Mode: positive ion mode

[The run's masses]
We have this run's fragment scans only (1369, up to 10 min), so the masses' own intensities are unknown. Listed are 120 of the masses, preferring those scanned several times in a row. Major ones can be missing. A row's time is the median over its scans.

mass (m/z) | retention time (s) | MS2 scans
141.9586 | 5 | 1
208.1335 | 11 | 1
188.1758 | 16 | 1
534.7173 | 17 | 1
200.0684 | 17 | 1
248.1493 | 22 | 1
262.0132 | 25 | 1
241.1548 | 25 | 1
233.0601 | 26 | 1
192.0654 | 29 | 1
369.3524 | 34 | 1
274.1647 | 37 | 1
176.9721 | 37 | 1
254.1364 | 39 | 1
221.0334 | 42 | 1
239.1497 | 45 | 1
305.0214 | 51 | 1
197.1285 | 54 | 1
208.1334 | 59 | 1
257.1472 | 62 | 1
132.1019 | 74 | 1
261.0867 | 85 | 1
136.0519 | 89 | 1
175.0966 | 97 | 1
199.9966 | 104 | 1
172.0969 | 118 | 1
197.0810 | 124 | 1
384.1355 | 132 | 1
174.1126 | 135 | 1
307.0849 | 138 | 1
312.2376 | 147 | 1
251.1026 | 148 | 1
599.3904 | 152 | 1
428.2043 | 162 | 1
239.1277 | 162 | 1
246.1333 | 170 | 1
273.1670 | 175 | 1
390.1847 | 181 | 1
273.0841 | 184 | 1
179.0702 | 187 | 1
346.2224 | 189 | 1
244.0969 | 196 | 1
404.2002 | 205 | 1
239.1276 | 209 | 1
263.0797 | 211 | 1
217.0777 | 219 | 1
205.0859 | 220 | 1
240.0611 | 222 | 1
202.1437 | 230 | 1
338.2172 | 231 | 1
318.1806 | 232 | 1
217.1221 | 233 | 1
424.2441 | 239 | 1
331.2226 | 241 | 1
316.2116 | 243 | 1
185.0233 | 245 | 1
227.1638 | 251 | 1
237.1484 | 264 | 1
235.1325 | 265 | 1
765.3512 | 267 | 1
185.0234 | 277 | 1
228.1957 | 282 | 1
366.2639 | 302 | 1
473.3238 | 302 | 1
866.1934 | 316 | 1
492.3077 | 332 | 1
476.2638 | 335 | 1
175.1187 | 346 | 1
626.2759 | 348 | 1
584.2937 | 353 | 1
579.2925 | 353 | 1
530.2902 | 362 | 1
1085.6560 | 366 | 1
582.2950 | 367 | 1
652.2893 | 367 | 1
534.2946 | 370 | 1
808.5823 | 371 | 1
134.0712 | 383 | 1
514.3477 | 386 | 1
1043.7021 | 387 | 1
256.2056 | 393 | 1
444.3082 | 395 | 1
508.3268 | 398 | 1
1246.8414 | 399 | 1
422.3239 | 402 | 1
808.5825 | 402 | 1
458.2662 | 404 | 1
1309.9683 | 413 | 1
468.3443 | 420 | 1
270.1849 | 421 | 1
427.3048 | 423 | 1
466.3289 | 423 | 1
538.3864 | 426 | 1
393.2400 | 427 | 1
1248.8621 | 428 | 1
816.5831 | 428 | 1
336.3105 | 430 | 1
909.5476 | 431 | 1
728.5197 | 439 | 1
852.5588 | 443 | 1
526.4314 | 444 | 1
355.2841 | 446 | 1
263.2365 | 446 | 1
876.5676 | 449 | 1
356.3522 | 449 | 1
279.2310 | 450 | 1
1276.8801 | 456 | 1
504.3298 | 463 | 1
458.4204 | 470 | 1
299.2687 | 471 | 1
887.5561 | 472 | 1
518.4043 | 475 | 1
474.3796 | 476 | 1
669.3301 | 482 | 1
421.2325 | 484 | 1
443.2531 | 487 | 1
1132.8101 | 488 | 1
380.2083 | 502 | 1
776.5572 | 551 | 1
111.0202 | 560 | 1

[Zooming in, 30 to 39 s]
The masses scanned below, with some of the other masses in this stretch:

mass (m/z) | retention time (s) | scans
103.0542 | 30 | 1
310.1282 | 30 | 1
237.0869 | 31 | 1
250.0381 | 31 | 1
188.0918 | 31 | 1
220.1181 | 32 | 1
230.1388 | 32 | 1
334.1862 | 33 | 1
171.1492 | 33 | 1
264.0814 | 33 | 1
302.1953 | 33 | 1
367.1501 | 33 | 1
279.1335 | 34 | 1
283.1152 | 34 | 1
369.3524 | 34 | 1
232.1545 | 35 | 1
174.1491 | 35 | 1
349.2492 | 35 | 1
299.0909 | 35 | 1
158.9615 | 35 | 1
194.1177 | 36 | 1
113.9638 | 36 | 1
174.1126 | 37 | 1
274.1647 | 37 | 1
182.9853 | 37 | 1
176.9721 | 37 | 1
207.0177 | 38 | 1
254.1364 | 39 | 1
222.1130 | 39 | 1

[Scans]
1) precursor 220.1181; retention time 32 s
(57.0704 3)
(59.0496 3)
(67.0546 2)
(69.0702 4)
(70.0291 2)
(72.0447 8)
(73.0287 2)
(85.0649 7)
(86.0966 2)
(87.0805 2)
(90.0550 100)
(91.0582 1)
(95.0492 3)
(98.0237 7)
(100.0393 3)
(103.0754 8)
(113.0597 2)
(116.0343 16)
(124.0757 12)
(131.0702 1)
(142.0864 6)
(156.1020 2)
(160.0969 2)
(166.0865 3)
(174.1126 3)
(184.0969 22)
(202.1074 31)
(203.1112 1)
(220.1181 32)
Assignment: C9H17NO5, seen as [M+H]+. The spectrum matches pantothenic acid, CC(C)(CO)C(O)C(=O)NCCC(=O)O (MSI level 2). Belongs to Organic oxygen compounds / Organooxygen compounds.
Assigned peaks: 57.0704 C4H9+; 59.0496 C3H7O+; 67.0546 C5H7+; 69.0702 C5H9+; 70.0291 C3H4NO+; 72.0447 C3H6NO+; 73.0287 C3H5O2+; 85.0649 C5H9O+; 86.0966 C5H12N+; 87.0805 C5H11O+; 90.0550 C3H8NO2+; 95.0492 C6H7O+; 98.0237 C4H4NO2+; 100.0393 C4H6NO2+; 103.0754 C5H11O2+ from *C(O)C(C)(C)CO; 113.0597 C6H9O2+; 116.0343 C4H6NO3+ from *C(=O)NCCC(=O)O; 124.0757 C7H10NO+; 131.0702 C6H11O3+ from *C(=O)C(O)C(C)(C)CO; 142.0864 C7H12NO2+; 156.1020 C8H14NO2+; 160.0969 C7H14NO3+ from *CNC(=O)C(O)C(C)(C)CO; 166.0865 C9H12NO2+; 174.1126 C8H16NO3+; 184.0969 C9H14NO3+; 202.1074 C9H16NO4+; 220.1181 C9H18NO5+ (precursor)

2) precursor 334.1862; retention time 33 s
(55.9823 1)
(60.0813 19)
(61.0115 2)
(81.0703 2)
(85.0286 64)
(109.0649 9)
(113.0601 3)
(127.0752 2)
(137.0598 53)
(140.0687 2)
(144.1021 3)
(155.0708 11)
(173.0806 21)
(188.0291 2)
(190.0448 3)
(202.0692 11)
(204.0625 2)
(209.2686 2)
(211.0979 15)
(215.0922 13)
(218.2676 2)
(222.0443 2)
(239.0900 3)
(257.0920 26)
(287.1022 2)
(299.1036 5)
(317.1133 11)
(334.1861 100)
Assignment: Tentatively the lipid CAR 8:1;O3 (C15H27NO7, [M+H]+).
Assigned peaks: 60.0813 C3H10N+; 85.0286 C4H5O2+; 109.0649 C7H9O+; 113.0601 C6H9O2+; 137.0598 C8H9O2+; 144.1021 C7H14NO2+; 155.0708 C8H11O3+; 173.0806 C8H13O4+; 215.0922 C10H15O5+; 334.1861 C15H28NO7+ (precursor)

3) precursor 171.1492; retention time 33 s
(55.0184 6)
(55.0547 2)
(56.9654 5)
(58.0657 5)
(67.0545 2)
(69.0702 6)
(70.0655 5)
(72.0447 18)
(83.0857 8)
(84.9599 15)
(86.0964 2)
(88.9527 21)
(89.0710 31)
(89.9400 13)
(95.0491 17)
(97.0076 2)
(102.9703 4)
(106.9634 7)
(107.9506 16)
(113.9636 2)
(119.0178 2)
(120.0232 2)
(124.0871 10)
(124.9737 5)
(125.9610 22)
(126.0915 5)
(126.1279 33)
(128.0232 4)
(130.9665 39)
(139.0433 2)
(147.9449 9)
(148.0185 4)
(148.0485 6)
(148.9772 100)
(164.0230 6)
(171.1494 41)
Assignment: Tentative composition C9H19N2O+. Some main peaks are unassigned, so the spectrum may be mixed.

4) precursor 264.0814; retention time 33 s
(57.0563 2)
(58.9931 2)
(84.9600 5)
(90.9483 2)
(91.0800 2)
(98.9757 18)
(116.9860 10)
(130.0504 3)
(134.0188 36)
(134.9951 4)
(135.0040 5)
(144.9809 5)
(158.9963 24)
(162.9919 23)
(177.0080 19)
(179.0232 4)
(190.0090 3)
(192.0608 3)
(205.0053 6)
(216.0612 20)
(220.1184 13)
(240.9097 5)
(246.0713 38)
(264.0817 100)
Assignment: Elutes with scan 1, and the two masses fit one molecule, C9H17NO5, as [M+H]+ there and [M+2Na-H]+ here. From this scan alone: Precursor loses H2O to 246.0713. Small ions: 130.0504 C5H8NO3+.

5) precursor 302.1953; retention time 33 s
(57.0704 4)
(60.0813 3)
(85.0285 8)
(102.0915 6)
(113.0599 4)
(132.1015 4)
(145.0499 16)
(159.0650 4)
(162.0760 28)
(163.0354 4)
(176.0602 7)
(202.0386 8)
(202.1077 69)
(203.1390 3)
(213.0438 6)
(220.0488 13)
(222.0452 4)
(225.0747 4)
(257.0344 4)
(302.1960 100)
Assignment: Tentatively CC1(C)CC(O)CC(C)(C)N1CCOC(=O)CCC(=O)O (C15H27NO5, [M+H]+).
Ranked candidates for C15H27NO5 [M+H]+: CC1(C)CC(O)CC(C)(C)N1CCOC(=O)CCC(=O)O 0.69; not listed 0.31
Assigned peaks: 57.0704 C4H9+; 60.0813 C3H10N+; 85.0285 C4H5O2+; 102.0915 C5H12NO+; 113.0599 C6H9O2+; 132.1015 C6H14NO2+; 145.0499 C6H9O4+; 159.0650 C7H11O4+; 162.0760 C6H12NO4+; 202.1077 C9H16NO4+; 302.1960 C15H28NO5+ (precursor)

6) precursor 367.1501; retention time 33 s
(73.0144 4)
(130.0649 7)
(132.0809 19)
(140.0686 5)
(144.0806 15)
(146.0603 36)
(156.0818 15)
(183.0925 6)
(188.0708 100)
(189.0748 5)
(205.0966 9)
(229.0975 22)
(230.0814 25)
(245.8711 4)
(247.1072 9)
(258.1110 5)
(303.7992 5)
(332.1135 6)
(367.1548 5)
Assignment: Ion C17H23N2O7+, likely [M+H]+ of C17H22N2O7; structure open.
Ranked candidates for C17H22N2O7 [M+H]+: Tryptophan 2-C-mannoside, NC(Cc1c(C2OC(CO)C(O)C(O)C2O)[nH]c2ccccc12)C(=O)O 0.11; 1-beta-D-Glucopyranosyl-L-tryptophan, NC(Cc1cn(C2OC(CO)C(O)C(O)C2O)c2ccccc12)C(=O)O 0.06; not listed 0.83
Assigned peaks: 130.0649 C9H8N+; 132.0809 C9H10N+; 144.0806 C10H10N+; 146.0603 C9H8NO+; 156.0818 C11H10N+; 183.0925 C12H11N2+; 188.0708 C11H10NO2+; 205.0966 C11H13N2O2+; 229.0975 C13H13N2O2+; 230.0814 C13H12NO3+; 247.1072 C13H15N2O3+; 332.1135 C17H18NO6+

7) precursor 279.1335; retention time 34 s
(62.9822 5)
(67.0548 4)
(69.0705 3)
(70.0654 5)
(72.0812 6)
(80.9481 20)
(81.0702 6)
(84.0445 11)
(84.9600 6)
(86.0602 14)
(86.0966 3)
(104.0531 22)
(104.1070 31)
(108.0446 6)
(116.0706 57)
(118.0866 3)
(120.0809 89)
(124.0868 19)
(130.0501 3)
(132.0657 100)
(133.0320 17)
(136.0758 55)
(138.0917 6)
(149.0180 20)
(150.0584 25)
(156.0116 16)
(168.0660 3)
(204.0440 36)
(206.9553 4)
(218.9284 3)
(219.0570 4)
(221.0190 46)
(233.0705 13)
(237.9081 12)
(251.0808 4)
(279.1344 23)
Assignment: [M+H]+ of C14H18N2O4; a weak lead is NC(Cc1ccccc1)C(=O)N1CC(O)CC1C(=O)O or something close to it. Likely class: Carboxylic acids and derivatives.
Assigned peaks: 70.0654 C4H8N+; 72.0812 C4H10N+; 81.0702 C6H9+; 84.0445 C4H6NO+; 86.0602 C4H8NO+; 104.1070 C5H14NO+; 108.0446 C6H6NO+; 116.0706 C5H10NO2+; 120.0809 C8H10N+; 132.0657 C5H10NO3+; 136.0758 C8H10NO+; 138.0917 C8H12NO+; 279.1344 C14H19N2O4+ (precursor)

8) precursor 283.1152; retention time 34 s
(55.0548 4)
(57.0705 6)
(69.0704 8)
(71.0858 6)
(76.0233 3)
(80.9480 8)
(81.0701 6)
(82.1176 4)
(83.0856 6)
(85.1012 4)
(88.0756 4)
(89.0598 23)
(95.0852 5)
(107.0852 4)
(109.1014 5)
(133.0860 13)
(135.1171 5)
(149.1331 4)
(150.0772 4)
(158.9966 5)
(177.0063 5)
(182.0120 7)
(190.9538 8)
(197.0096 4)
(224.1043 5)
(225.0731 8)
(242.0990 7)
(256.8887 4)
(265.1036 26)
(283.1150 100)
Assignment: Tentative composition C12H20NaO6+.
Assigned peaks: 55.0548 C4H7+; 57.0705 C4H9+; 69.0704 C5H9+; 71.0858 C5H11+; 81.0701 C6H9+; 83.0856 C6H11+; 85.1012 C6H13+; 89.0598 C4H9O2+; 95.0852 C7H11+; 107.0852 C8H11+; 109.1014 C8H13+; 133.0860 C6H13O3+; 135.1171 C10H15+; 224.1043 C12H16O4+•; 225.0731 C9H14NaO5+; 265.1036 C12H18NaO5+; 283.1150 C12H20NaO6+ (precursor)

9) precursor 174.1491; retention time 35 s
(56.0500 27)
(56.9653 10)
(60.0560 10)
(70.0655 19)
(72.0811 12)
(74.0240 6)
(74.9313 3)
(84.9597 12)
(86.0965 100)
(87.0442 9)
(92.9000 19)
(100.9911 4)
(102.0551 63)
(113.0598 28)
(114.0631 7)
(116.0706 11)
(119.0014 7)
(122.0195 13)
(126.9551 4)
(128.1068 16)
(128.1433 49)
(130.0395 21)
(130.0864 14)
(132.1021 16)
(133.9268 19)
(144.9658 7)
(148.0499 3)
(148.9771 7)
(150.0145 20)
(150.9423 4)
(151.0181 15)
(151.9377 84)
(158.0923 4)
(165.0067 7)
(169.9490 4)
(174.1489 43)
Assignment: Ion C9H20NO2+, likely [M+H]+ of C9H19NO2; structure open. Likely class: Carboxylic acids and derivatives.
Assigned peaks: 56.0500 C3H6N+; 70.0655 C4H8N+; 72.0811 C4H10N+; 74.0240 C2H4NO2+; 86.0965 C5H12N+; 87.0442 C4H7O2+; 102.0551 C4H8NO2+; 116.0706 C5H10NO2+; 128.1068 C7H14NO+; 128.1433 C8H18N+; 130.0864 C6H12NO2+; 132.1021 C6H14NO2+; 174.1489 C9H20NO2+ (precursor)

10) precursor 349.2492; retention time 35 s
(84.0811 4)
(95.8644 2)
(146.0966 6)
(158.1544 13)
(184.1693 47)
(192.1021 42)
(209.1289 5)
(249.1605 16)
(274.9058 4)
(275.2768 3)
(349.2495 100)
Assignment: Ion C20H33N2O3+, likely [M+H]+ of C20H32N2O3; structure open.
Ranked candidates for C20H32N2O3 [M+H]+: CC1(C)CC(O)CC(C)(C)N1CCNC(Cc1ccccc1)C(=O)O (in silico) 0.22; not listed 0.78
Assigned peaks: 84.0811 C5H10N+; 146.0966 C10H12N+; 158.1544 C9H20NO+; 184.1693 C11H22NO+; 192.1021 C11H14NO2+; 209.1289 C11H17N2O2+; 249.1605 C14H21N2O2+; 349.2495 C20H33N2O3+ (precursor)

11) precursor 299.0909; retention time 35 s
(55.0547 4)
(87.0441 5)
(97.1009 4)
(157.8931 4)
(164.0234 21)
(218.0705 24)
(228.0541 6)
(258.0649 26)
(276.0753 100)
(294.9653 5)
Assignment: Likely metal adduct ion.

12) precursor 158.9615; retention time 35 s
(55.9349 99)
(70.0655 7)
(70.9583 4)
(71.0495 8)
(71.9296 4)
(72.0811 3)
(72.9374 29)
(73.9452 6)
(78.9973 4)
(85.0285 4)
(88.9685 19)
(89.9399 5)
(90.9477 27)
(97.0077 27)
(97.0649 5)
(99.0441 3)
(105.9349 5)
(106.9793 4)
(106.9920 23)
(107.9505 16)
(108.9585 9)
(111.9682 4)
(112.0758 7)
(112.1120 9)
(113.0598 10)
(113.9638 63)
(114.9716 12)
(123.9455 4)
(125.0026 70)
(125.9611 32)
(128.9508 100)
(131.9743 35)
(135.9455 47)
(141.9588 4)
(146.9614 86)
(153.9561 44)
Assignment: Likely salt cluster ion.

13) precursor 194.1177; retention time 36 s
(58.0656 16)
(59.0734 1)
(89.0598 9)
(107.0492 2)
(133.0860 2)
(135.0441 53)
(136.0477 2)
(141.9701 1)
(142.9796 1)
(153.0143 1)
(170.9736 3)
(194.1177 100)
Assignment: Tentatively (4-carboxyphenyl)methyl-trimethylazanium, C[N+](C)(C)Cc1ccc(C(=O)O)cc1 (C11H16NO2, [M]+).
Ranked candidates for C11H16NO2 [M]+: (4-carboxyphenyl)methyl-trimethylazanium, C[N+](C)(C)Cc1ccc(C(=O)O)cc1 0.56; (3-carboxyphenyl)methyl-trimethylazanium, C[N+](C)(C)Cc1cccc(C(=O)O)c1 0.06; not listed 0.38
Assigned peaks: 58.0656 C3H8N+; 107.0492 C7H7O+; 135.0441 C8H7O2+; 194.1177 C11H16NO2+ (precursor)

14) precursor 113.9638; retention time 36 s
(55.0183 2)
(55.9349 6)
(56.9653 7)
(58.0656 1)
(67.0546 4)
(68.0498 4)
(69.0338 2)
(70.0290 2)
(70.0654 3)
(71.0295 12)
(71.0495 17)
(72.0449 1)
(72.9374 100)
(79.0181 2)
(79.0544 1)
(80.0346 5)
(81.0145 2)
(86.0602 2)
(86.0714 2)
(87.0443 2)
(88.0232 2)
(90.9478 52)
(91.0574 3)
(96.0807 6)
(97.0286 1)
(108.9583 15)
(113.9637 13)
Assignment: Likely iron adduct ion: FeC2H4NO+.

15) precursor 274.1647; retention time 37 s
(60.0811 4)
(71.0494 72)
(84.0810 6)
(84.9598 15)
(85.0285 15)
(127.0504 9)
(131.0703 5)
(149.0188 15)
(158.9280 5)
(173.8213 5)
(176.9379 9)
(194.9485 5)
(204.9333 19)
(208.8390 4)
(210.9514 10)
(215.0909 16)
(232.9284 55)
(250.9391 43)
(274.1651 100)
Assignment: Tentative composition C13H24NO5+.

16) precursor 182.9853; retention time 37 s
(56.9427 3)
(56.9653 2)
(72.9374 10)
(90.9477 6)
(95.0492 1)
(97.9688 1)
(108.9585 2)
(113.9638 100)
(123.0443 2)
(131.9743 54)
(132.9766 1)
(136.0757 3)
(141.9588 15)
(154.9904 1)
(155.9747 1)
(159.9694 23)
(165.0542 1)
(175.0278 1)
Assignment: Likely inorganic or metal-containing ion.

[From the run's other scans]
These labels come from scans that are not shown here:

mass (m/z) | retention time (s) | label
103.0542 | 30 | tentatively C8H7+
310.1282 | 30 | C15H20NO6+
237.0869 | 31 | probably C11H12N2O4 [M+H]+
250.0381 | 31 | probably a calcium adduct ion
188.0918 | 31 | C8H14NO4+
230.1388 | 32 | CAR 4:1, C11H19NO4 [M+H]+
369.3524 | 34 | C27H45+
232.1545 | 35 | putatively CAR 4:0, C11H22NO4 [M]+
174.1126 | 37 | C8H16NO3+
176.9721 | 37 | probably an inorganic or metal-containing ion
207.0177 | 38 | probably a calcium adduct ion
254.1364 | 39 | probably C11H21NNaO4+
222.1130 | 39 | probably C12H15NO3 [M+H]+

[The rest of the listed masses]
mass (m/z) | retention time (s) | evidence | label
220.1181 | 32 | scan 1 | putatively pantothenic acid, C9H17NO5 [M+H]+
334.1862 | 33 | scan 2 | tentatively CAR 8:1;O3, C15H27NO7 [M+H]+
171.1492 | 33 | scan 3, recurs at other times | tentatively C9H19N2O+ (the spectrum may be mixed) (perhaps background, or a peak's tail)
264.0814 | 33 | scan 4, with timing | probably [M+2Na-H]+ of the molecule that gives 220.1181 (putatively pantothenic acid)
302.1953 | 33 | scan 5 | tentatively CC1(C)CC(O)CC(C)(C)N1CCOC(=O)CCC(=O)O, C15H27NO5 [M+H]+, usually a lab contaminant
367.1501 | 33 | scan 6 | probably C17H22N2O7 [M+H]+
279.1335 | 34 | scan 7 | tentatively NC(Cc1ccccc1)C(=O)N1CC(O)CC1C(=O)O or an isomer, C14H18N2O4 [M+H]+
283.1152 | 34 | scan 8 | tentatively C12H20NaO6+
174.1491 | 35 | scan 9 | probably C9H19NO2 [M+H]+
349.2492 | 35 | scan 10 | probably C20H32N2O3 [M+H]+
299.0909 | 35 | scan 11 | probably a metal adduct ion
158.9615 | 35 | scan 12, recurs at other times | probably a salt cluster ion (perhaps background, or a peak's tail)
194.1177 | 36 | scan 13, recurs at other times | tentatively (4-carboxyphenyl)methyl-trimethylazanium, C11H16NO2 [M]+, usually a lab contaminant (perhaps background, or a peak's tail)
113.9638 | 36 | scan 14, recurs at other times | probably an iron adduct ion (perhaps background, or a peak's tail)
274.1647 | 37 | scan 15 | tentatively C13H24NO5+
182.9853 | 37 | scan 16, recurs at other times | probably an inorganic or metal-containing ion (perhaps background, or a peak's tail)

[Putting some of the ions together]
- At 32 s, 2 masses probably come from one molecule, putatively pantothenic acid (C9H17NO5): 220.1181 [M+H]+ and 264.0814 [M+2Na-H]+.